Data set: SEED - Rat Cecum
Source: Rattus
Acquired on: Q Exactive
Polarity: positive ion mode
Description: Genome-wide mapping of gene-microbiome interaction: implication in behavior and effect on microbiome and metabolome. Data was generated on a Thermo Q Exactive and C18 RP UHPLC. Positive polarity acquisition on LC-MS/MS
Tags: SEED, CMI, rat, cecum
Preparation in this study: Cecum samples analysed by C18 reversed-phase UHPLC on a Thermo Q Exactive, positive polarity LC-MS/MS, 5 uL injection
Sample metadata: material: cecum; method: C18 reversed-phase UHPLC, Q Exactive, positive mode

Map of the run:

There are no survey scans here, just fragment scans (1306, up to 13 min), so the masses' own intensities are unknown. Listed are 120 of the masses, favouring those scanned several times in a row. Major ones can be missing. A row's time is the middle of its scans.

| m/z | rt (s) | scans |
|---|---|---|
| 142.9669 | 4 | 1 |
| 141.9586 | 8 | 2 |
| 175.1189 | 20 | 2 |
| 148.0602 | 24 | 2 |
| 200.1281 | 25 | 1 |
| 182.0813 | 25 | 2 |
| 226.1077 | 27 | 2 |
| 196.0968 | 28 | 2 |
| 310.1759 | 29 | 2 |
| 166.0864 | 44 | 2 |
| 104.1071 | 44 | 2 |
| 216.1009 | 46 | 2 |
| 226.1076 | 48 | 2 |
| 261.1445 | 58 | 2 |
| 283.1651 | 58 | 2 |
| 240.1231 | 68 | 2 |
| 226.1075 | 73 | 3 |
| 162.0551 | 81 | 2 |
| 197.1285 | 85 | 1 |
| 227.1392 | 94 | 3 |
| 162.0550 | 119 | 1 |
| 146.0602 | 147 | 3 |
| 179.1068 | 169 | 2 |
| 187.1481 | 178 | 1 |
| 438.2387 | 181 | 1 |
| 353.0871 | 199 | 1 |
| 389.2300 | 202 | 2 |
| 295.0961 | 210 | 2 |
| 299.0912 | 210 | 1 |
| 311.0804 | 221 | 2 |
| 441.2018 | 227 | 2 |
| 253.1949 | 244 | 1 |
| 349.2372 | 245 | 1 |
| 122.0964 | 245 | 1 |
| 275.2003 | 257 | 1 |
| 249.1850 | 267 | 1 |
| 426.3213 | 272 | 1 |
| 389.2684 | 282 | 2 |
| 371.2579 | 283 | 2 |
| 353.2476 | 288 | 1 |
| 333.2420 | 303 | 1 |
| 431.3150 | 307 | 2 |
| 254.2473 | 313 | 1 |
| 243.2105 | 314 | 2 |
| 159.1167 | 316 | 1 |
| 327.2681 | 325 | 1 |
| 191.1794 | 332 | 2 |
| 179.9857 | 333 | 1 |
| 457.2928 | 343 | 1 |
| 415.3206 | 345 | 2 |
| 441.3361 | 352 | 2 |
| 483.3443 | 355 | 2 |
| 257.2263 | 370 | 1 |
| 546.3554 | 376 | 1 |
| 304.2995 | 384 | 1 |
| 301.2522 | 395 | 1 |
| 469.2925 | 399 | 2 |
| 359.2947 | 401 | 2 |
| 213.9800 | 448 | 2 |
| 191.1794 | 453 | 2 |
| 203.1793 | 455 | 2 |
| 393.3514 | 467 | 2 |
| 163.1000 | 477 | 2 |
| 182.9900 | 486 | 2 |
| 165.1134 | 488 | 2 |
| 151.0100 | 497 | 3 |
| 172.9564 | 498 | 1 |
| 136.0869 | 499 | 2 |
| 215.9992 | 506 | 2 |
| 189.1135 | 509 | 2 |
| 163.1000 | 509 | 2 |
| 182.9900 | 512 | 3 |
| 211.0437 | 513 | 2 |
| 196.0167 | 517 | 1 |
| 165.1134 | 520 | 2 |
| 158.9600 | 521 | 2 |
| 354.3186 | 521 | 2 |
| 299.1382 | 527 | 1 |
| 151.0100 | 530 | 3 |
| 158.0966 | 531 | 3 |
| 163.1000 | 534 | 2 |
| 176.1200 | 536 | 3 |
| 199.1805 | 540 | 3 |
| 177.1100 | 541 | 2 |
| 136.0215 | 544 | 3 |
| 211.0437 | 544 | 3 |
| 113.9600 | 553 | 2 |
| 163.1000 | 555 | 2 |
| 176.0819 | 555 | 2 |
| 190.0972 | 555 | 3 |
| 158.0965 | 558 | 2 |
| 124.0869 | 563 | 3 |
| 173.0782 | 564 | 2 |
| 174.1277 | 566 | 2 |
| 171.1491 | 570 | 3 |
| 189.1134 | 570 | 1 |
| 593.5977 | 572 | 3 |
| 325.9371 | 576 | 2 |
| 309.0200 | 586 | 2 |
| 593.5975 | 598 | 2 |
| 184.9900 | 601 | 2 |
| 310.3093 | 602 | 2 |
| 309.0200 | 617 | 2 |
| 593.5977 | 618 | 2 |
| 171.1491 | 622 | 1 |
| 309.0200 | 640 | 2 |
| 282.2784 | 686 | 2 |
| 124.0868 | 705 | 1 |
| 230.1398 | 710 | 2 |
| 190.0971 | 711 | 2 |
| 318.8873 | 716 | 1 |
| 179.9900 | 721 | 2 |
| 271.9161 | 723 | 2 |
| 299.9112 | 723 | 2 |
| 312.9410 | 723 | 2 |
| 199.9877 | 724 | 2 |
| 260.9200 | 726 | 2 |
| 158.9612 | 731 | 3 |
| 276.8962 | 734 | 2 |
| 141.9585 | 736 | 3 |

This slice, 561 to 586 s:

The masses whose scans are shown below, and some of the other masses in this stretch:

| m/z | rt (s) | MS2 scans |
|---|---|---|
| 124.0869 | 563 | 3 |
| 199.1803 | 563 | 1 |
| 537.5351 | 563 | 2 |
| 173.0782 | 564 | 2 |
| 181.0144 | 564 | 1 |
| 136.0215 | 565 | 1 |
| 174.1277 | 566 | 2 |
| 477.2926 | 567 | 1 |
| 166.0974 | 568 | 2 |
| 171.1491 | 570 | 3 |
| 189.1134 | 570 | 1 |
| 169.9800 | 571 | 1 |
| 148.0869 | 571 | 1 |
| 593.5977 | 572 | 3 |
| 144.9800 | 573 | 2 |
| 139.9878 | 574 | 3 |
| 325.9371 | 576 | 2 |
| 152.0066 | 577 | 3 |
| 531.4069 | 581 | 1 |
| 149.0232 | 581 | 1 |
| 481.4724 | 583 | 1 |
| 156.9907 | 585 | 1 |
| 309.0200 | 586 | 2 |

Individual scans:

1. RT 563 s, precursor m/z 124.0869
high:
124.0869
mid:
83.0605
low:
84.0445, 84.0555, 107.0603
Ion formula C6H10N3+; adduct and structure open. Likely class: Diazines.
Fragment ions: m/z 83.0605 C4H7N2+ loss of C2H3N | m/z 84.0555 C3H6N3+ loss of C3H4 | m/z 107.0603 C6H7N2+ loss of NH3 | m/z 124.0869 C6H10N3+ precursor

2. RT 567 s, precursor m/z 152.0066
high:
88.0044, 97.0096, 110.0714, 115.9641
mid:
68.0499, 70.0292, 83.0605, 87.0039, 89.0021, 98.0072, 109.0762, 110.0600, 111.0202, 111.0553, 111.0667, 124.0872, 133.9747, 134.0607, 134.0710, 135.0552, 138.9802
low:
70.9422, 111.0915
Unassigned.

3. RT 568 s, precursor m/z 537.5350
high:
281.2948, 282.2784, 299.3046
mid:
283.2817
[M+H]+ of C34H68N2O2; a weak lead is N-[2-(hexadecanoylamino)ethyl]hexadecanamide, CCCCCCCCCCCCCCCC(=O)NCCNC(=O)CCCCCCCCCCCCCCC or something close to it. Likely class: Fatty Acyls.
Fragment ions: m/z 281.2948 C18H37N2+ | m/z 282.2784 C18H36NO+

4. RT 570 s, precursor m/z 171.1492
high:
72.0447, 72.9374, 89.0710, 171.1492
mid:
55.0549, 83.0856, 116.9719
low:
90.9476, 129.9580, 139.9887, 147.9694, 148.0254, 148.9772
Tentatively 3-Cyclohexyl-1,1-dimethylurea, CN(C)C(=O)NC1CCCCC1 (C9H18N2O, [M+H]+).
Candidates for C9H18N2O [M+H]+, with the chance of each: 3-Cyclohexyl-1,1-dimethylurea, CN(C)C(=O)NC1CCCCC1: 0.59 | not listed: 0.41
Fragment ions: m/z 55.0549 C4H7+ | m/z 72.0447 C3H6NO+ loss of C6H13N | m/z 83.0856 C6H11+ loss of C3H8N2O | m/z 89.0710 C3H9N2O+ loss of C6H10 | m/z 171.1492 C9H19N2O+ precursor

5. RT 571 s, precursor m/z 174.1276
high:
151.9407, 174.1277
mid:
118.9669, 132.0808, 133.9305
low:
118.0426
Ion C12H16N+, likely [M+H]+ of C12H15N; structure open.

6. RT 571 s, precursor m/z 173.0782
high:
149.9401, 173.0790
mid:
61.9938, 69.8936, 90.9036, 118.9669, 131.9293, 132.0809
Reads as inorganic or metal-containing ion.

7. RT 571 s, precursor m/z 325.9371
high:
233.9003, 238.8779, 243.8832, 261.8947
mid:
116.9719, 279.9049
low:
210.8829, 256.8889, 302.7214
Reads as inorganic or metal-containing ion.

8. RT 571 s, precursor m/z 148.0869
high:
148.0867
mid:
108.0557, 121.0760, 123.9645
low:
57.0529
Ion C8H10N3+, likely [M+H]+ of C8H9N3; structure open.
Candidates for C8H9N3 [M+H]+, with the chance of each: 3,8a-dihydroquinazolin-8-amine, NC1=CC=CC2=CNC=NC12: 0.12 | 7-methylidene-6,8-dihydro-5H-pyrido[2,3-d]pyrimidine, C=C1CCc2cncnc2N1: 0.11 | 7,8-dihydro-2,6-naphthyridin-3-amine, Nc1cc2c(cn1)CCN=C2: 0.07 | 6-methylidene-7,8-dihydro-5H-pyrido[2,3-b]pyrazine, C=C1CCc2nccnc2N1: 0.07 | not listed: 0.63
Fragment ions: m/z 108.0557 C5H6N3+ loss of C3H4 | m/z 121.0760 C7H9N2+ loss of HCN | m/z 148.0867 C8H10N3+ precursor

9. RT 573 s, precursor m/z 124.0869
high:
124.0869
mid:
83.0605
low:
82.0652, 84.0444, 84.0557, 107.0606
Ion formula C6H10N3+; adduct and structure open.
Fragment ions: m/z 82.0652 C5H8N+ loss of CH2N2 | m/z 83.0605 C4H7N2+ loss of C2H3N | m/z 84.0557 C3H6N3+ loss of C3H4 | m/z 107.0606 C6H7N2+ loss of NH3 | m/z 124.0869 C6H10N3+ precursor

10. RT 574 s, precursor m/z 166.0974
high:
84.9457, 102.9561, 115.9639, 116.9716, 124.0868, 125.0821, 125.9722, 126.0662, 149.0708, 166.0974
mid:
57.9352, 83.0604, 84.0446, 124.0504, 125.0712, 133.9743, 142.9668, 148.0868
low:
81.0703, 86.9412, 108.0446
Ion C8H12N3O+, likely [M+H]+ of C8H11N3O; structure open.

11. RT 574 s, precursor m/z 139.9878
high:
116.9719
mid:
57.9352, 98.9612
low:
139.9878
Reads as inorganic or metal-containing ion.

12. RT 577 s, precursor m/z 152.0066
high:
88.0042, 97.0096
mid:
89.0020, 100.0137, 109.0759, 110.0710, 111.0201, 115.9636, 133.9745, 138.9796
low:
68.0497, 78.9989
No confident match or formula.

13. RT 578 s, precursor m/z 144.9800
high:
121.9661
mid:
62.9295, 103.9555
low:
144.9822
Reads as inorganic or metal-containing ion. This scan alone may not settle the call.

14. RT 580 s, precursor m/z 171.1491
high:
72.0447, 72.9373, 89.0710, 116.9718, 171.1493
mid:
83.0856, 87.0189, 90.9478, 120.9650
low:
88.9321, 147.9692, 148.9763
Tentatively 3-Cyclohexyl-1,1-dimethylurea, CN(C)C(=O)NC1CCCCC1 (C9H18N2O, [M+H]+).
Candidates for C9H18N2O [M+H]+, with the chance of each: 3-Cyclohexyl-1,1-dimethylurea, CN(C)C(=O)NC1CCCCC1: 0.59 | not listed: 0.41
Fragment ions: m/z 72.0447 C3H6NO+ loss of C6H13N | m/z 83.0856 C6H11+ loss of C3H8N2O | m/z 89.0710 C3H9N2O+ loss of C6H10 | m/z 171.1493 C9H19N2O+ precursor

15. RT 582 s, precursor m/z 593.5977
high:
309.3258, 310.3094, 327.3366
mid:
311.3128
[M+H]+ of C38H76N2O2; probably CCCCCCCCCCCCCCCCCC(=O)NCCNC(=O)CCCCCCCCCCCCCCCCC or a near isomer.
Fragment ions: m/z 309.3258 C20H41N2+ | m/z 310.3094 C20H40NO+ | m/z 327.3366 C20H43N2O+

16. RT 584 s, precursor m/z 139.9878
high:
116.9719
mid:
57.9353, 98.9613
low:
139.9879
Reads as inorganic or metal-containing ion.

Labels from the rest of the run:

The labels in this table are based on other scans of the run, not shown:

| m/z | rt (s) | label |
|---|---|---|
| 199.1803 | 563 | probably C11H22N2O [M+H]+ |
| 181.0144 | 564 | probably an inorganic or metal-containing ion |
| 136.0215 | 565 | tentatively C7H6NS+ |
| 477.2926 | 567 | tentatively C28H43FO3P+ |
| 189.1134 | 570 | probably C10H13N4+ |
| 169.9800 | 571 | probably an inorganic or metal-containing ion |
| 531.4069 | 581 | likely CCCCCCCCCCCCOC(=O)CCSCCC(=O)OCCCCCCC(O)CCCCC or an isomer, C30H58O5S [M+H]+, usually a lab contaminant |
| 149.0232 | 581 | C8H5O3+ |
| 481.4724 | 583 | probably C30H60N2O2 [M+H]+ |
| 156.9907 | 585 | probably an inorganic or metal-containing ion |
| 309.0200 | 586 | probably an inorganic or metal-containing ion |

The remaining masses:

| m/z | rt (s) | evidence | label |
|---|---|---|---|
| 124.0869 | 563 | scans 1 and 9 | C6H10N3+ |
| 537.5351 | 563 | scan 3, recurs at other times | tentatively N-[2-(hexadecanoylamino)ethyl]hexadecanamide or an isomer, C34H68N2O2 [M+H]+, usually a lab contaminant (perhaps background, or a peak's tail) |
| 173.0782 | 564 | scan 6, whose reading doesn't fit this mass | unlabelled |
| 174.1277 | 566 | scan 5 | probably C12H15N [M+H]+ |
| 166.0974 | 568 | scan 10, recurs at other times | probably C8H11N3O [M+H]+ (perhaps background, or a peak's tail) |
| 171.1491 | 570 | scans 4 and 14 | tentatively 3-Cyclohexyl-1,1-dimethylurea, C9H18N2O [M+H]+ |
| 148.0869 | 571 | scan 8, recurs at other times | probably C8H9N3 [M+H]+ (perhaps background, or a peak's tail) |
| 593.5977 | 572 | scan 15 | likely CCCCCCCCCCCCCCCCCC(=O)NCCNC(=O)CCCCCCCCCCCCCCCCC or an isomer, C38H76N2O2 [M+H]+, usually a lab contaminant |
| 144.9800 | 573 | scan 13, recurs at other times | probably an inorganic or metal-containing ion (perhaps background, or a peak's tail) |
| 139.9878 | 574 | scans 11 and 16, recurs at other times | probably an inorganic or metal-containing ion (perhaps background, or a peak's tail) |
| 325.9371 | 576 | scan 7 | probably an inorganic or metal-containing ion |
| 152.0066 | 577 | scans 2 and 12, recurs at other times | unlabelled (perhaps background, or a peak's tail) |